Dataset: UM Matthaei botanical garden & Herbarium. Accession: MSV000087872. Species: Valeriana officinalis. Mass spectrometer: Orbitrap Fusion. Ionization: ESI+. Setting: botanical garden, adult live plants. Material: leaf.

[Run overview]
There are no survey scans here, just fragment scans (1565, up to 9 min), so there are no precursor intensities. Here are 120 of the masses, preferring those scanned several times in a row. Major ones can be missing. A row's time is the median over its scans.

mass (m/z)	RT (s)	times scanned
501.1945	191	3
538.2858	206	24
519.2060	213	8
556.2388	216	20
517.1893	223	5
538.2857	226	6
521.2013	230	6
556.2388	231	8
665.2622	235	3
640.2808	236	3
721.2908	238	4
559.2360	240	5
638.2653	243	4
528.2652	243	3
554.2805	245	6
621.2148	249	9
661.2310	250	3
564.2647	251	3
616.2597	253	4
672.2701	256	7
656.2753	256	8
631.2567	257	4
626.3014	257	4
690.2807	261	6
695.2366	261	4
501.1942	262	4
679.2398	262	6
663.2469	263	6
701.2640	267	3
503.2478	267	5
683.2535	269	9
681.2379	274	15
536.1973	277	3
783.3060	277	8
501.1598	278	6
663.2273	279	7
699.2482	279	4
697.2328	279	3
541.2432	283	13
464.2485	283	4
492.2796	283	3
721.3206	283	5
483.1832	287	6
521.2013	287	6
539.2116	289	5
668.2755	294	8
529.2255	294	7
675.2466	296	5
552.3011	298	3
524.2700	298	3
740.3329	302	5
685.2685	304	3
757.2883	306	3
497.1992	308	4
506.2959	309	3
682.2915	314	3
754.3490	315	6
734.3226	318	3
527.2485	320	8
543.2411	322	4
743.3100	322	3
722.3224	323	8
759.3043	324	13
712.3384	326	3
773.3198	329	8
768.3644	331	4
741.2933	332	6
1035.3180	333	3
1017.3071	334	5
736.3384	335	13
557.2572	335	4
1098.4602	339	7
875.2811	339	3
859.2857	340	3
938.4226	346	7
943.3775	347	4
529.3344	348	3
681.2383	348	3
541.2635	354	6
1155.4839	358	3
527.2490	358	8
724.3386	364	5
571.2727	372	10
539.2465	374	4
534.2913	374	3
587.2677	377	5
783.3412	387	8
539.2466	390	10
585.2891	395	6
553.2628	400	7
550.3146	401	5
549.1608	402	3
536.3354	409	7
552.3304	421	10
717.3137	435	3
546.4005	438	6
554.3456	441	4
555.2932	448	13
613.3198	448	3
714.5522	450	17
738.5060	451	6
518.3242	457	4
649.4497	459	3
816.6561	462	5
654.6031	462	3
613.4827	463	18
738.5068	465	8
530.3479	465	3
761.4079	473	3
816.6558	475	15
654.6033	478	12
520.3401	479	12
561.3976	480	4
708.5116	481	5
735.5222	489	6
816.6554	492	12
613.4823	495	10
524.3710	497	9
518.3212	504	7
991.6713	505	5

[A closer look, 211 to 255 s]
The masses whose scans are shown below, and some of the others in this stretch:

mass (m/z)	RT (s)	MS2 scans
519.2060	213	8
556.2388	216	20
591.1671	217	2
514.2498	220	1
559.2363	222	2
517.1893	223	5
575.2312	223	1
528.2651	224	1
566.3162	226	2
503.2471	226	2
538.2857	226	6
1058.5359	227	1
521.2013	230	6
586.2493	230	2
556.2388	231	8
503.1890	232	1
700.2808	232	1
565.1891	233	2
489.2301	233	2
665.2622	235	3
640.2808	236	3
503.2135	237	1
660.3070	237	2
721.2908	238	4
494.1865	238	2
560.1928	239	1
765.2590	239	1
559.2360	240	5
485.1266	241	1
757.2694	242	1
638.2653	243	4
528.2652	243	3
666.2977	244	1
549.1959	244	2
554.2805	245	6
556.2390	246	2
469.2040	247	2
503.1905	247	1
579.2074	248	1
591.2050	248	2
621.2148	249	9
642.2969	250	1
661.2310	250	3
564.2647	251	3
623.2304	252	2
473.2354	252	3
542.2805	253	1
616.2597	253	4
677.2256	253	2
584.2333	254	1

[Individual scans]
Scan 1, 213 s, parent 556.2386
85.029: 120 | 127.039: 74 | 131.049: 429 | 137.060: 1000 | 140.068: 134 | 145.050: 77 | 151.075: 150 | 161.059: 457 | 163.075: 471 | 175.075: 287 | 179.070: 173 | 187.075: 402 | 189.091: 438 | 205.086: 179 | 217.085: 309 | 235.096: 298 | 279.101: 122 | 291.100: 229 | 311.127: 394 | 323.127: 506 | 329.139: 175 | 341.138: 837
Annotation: [M+NH4]+ of C26H34O12; a weak lead is COc1cc(C(OC2OC(CO)C(O)C(O)C2O)C(CO)Oc2ccc(C=CCO)cc2OC)ccc1O or something close to it. Class: Lignan glycosides. A better scan would help confirm this.

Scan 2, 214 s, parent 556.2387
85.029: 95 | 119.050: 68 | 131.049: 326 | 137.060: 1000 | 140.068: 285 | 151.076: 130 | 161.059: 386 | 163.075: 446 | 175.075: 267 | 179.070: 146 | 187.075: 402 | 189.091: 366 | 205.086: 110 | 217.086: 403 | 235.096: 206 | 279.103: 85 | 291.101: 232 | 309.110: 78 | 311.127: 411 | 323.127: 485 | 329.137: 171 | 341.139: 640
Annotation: Ion formula C26H38NO12+; adduct and structure open. A better scan would help confirm this.

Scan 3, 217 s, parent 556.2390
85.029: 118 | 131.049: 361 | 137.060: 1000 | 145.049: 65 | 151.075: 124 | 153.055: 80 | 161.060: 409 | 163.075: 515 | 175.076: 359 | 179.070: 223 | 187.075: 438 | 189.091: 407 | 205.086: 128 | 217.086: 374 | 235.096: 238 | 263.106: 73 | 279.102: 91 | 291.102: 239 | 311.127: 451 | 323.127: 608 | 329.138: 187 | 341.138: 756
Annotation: Assigned product ions: 163.075 C10H11O2+, 137.060 C8H9O2+. [M+NH4]+ of C26H34O12; a weak lead is COc1cc(C2OCC(C(O)c3ccc(OC4OC(CO)C(O)C(O)C4O)c(OC)c3)C2CO)ccc1O or something close to it. Class: Lignan glycosides.

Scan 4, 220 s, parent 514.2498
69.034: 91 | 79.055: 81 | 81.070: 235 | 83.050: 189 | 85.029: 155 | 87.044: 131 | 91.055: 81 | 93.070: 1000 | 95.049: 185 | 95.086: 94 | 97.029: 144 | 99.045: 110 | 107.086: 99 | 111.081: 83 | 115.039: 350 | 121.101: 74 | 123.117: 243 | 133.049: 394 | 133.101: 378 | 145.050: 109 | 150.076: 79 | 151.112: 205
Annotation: Assigned ions: 133.101 C10H13+, 133.049 C5H9O4+, 93.070 C7H9+. Likely formula C21H36O13 ([M+NH4]+, ion C21H40NO13+).

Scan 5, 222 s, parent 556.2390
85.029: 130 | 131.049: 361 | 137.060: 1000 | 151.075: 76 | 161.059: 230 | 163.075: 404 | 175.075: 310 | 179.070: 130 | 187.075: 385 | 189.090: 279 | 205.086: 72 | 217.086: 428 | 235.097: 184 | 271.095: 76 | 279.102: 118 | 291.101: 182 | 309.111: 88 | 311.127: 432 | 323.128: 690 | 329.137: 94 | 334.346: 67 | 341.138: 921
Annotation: Ion formula C26H38NO12+; adduct and structure open. A better scan would help confirm this.

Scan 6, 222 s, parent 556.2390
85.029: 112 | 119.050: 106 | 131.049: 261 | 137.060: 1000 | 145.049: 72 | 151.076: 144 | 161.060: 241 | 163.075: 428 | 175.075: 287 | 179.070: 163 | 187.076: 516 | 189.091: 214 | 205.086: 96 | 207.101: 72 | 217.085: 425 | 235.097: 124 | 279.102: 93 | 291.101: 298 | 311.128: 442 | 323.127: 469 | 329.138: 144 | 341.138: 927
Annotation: Assigned ions: 187.076 C12H11O2+, 137.060 C8H9O2+. [M+NH4]+ of C26H34O12: COc1cc(C(O)C2COC(c3ccc(OC4OC(CO)C(O)C(O)C4O)c(OC)c3)C2CO)ccc1O, or an isomer much like it.

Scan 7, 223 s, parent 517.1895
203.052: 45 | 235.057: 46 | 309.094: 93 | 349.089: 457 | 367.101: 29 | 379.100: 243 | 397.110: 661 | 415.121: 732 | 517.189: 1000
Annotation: Likely formula C21H34O13 ([M+Na]+, ion C21H34NaO13+).

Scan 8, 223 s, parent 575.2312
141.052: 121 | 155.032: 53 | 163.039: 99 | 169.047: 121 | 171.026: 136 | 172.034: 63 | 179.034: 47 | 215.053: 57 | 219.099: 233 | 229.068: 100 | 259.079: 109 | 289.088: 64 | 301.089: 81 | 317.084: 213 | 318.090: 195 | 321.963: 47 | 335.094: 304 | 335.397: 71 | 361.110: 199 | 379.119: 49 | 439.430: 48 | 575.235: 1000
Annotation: Peaks explained: 361.110 C13H22NaO10+, 259.079 C9H16NaO7+, 229.068 C8H14NaO6+, 171.026 C5H8NaO5+, 169.047 C6H10NaO4+, 141.052 C5H10NaO3+. Tentative composition C24H40NaO14+.

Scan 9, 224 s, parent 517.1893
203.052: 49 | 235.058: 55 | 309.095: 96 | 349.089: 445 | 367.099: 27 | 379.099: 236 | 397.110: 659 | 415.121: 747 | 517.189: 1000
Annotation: Fragments: 309.095 C13H18NaO7+, 235.058 C10H12NaO5+, 203.052 C6H12NaO6+. Likely formula C21H34O13 ([M+Na]+, ion C21H34NaO13+).

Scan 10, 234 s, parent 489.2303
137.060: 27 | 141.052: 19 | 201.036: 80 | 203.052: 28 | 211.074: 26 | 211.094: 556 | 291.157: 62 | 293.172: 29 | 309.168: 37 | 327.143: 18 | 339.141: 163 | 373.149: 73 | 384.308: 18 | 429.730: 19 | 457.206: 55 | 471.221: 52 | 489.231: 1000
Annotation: Assigned ions: 373.149 C15H26NaO9+, 339.141 C15H24NaO7+, 211.094 C9H16NaO4+. Ion formula C21H38NaO11+; adduct and structure open.

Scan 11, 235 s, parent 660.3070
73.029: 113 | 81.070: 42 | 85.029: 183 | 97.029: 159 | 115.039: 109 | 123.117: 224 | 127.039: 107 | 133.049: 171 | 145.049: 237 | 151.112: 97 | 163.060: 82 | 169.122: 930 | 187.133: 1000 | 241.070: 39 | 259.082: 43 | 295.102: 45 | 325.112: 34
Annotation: Peaks explained: 187.133 C10H19O3+, 169.122 C10H17O2+. Likely formula C27H46O17 ([M+NH4]+, ion C27H50NO17+).

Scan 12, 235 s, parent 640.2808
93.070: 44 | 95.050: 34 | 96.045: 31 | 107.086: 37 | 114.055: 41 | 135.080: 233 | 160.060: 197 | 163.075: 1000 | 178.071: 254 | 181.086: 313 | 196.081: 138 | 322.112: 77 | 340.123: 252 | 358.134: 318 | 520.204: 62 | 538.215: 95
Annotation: Fragment formulas: 181.086 C10H13O3+, 178.071 C6H12NO5+, 163.075 C10H11O2+, 135.080 C9H11O+. Likely formula C27H45NO16 ([M+H]+, ion C27H46NO16+). Class: Prenol lipids.

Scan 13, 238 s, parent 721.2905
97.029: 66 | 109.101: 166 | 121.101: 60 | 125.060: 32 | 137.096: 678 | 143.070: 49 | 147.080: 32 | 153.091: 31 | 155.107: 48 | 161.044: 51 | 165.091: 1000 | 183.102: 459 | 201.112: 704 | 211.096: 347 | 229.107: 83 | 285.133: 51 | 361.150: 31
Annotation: Assigned ions: 201.112 C10H17O4+, 183.102 C10H15O3+, 165.091 C10H13O2+, 137.096 C9H13O+. Tentative composition C32H49O18+.

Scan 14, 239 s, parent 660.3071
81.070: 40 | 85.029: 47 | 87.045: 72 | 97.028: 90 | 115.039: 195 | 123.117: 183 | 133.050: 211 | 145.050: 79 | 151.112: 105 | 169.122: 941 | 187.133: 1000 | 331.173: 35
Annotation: Likely formula C27H46O17 ([M+NH4]+, ion C27H50NO17+).

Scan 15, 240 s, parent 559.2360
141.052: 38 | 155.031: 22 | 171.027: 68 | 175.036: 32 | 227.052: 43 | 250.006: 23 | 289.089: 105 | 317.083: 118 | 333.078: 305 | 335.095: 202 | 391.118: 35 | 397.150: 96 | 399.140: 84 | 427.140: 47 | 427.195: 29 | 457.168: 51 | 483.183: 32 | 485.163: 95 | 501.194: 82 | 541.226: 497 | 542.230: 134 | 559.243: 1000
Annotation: Likely formula C24H40O13 ([M+Na]+, ion C24H40NaO13+). This ion alone may not settle the call.

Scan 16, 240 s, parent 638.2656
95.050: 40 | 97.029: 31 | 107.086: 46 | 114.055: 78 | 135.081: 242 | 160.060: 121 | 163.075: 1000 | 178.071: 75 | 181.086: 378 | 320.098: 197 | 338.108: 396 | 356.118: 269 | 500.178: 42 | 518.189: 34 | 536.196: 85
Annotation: Fragment formulas: 320.098 C12H18NO9+, 181.086 C10H13O3+, 163.075 C10H11O2+, 160.060 C6H10NO4+, 135.081 C9H11O+, 114.055 C5H8NO2+. Ion formula C27H44NO16+; adduct and structure open. Class: Prenol lipids.

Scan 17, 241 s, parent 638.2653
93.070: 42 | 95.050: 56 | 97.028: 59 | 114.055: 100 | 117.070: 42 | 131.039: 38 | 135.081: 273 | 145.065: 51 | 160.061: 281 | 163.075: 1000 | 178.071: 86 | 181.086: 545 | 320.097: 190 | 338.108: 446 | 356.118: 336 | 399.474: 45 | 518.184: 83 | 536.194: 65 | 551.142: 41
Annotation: Assigned product ions: 181.086 C10H13O3+, 178.071 C6H12NO5+, 163.075 C10H11O2+, 160.061 C6H10NO4+, 135.081 C9H11O+, 114.055 C5H8NO2+. Ion formula C27H44NO16+; adduct and structure open. Class: Prenol lipids.

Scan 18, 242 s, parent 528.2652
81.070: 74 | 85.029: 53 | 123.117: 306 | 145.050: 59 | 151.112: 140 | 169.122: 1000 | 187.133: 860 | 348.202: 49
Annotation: Peaks explained: 187.133 C10H19O3+, 169.122 C10H17O2+. Likely formula C22H38O13 ([M+NH4]+, ion C22H42NO13+).

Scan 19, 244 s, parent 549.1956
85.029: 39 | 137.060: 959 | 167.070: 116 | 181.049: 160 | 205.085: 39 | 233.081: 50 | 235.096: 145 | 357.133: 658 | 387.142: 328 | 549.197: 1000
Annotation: Appears at about the same time as scan 18, and together they fit one molecule, C22H38O13, as [M+NH4]+ there and [M+K]+ here. Going by this scan only: Fragments: 181.049 C9H9O4+, 167.070 C9H11O3+, 137.060 C8H9O2+, 85.029 C4H5O2+. Ion formula C27H33O12+; adduct and structure open.

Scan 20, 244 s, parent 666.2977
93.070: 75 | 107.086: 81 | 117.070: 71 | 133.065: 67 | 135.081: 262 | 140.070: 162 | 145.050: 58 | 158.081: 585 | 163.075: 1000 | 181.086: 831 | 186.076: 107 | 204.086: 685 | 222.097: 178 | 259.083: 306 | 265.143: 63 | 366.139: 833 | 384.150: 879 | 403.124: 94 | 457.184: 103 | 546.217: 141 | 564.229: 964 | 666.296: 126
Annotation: Assigned product ions: 564.229 C24H38NO14+, 384.150 C14H26NO11+, 163.075 C10H11O2+. Tentative composition C29H48NO16+.

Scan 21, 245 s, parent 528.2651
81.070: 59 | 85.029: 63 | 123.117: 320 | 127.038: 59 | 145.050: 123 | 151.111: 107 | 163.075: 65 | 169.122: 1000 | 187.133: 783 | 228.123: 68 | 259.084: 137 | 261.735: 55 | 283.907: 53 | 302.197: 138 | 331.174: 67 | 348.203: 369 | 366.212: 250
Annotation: Fragment formulas: 348.203 C16H30NO7+, 187.133 C10H19O3+, 169.122 C10H17O2+, 123.117 C9H15+. Ion formula C22H42NO13+; adduct and structure open.

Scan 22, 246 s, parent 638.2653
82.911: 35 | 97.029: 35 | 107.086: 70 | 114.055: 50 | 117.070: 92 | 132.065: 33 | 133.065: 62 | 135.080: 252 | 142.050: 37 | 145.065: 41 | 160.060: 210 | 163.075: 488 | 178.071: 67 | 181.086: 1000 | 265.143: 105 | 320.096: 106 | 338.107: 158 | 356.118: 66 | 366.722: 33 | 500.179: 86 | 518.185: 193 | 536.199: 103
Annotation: Peaks explained: 536.199 C22H34NO14+, 265.143 C15H21O4+, 181.086 C10H13O3+, 163.075 C10H11O2+, 135.080 C9H11O+, 117.070 C9H9+. Ion formula C27H44NO16+; adduct and structure open. Class: Prenol lipids.

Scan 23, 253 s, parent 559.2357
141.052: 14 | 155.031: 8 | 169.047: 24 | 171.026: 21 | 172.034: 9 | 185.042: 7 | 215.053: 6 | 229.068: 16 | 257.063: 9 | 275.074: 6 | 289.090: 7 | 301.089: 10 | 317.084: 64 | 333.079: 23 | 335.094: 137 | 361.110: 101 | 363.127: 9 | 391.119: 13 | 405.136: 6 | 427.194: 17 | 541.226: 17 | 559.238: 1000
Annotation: Mass differences fit H2O to 541.226, C5H8O4 to 427.194. Tentative composition C24H40NaO13+.

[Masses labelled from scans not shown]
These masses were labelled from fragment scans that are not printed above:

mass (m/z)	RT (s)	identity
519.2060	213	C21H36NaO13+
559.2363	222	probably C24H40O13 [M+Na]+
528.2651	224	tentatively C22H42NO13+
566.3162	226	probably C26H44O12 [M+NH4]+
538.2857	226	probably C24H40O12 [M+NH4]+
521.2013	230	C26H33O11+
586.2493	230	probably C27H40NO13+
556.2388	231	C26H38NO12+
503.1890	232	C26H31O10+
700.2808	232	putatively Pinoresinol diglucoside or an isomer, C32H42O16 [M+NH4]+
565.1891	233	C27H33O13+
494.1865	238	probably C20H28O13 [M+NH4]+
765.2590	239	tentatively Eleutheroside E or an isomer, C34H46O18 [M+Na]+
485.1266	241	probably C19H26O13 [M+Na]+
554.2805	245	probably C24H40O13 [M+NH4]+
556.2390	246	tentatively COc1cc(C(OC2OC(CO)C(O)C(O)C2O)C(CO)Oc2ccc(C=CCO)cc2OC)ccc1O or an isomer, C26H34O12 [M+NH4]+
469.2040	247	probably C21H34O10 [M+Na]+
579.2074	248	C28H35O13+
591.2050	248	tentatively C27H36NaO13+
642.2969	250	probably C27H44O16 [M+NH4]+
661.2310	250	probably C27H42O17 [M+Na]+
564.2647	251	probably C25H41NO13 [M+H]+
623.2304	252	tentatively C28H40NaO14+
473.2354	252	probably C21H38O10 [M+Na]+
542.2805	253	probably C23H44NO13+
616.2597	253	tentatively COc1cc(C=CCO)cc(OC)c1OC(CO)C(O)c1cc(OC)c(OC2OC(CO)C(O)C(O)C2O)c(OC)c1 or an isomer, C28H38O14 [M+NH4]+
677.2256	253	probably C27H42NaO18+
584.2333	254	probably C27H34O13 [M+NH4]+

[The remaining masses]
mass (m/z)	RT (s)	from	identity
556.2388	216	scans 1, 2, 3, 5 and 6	likely COc1cc(C(O)C2COC(c3ccc(OC4OC(CO)C(O)C(O)C4O)c(OC)c3)C2CO)ccc1O or an isomer, C26H34O12 [M+NH4]+
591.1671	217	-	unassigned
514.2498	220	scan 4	probably C21H36O13 [M+NH4]+
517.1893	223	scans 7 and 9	probably C21H34O13 [M+Na]+
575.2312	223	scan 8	tentatively C24H40NaO14+
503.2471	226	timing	probably [M+H-H2O]+ of the molecule that gives 538.2857 (C24H40O12)
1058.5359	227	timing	probably [2M+NH4]+ of the molecule that gives 538.2857 (C24H40O12)
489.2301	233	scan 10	C21H38NaO11+
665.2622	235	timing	probably [M+Na]+ of the molecule that gives 660.3070 (C27H46O17)
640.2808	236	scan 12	probably C27H45NO16 [M+H]+
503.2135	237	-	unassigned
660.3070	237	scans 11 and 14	probably C27H46O17 [M+NH4]+
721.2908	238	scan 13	tentatively C32H49O18+
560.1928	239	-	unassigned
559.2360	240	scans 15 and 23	probably C24H40O13 [M+Na]+
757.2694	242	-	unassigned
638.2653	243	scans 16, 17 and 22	C27H44NO16+
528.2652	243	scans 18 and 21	probably C22H38O13 [M+NH4]+
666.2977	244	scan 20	tentatively C29H48NO16+
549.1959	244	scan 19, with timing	C27H33O12+, though it may just be [M+K]+ of the molecule that gives 528.2652 (C22H38O13)
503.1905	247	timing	probably [M+H-2H2O]+ of the molecule that gives 556.2390 (C26H34O12)
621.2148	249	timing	probably [M+Na]+ of the molecule that gives 616.2597 (C28H38O14)

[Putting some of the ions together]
- At 226 s, 3 masses probably come from one molecule, C24H40O12: 538.2857 [M+NH4]+, 503.2471 [M+H-H2O]+ and 1058.5359 [2M+NH4]+.
- At 237 s, 2 masses probably come from one molecule, C27H46O17: 660.3070 [M+NH4]+ and 665.2622 [M+Na]+.
- At 246 s, 2 masses probably come from one molecule, tentatively COc1cc(C(OC2OC(CO)C(O)C(O)C2O)C(CO)Oc2ccc(C=CCO)cc2OC)ccc1O or an isomer (C26H34O12): 556.2390 [M+NH4]+ and 503.1905 [M+H-2H2O]+.
- At 253 s, 2 masses probably come from one molecule, tentatively COc1cc(C=CCO)cc(OC)c1OC(CO)C(O)c1cc(OC)c(OC2OC(CO)C(O)C(O)C2O)c(OC)c1 or an isomer (C28H38O14): 616.2597 [M+NH4]+ and 621.2148 [M+Na]+.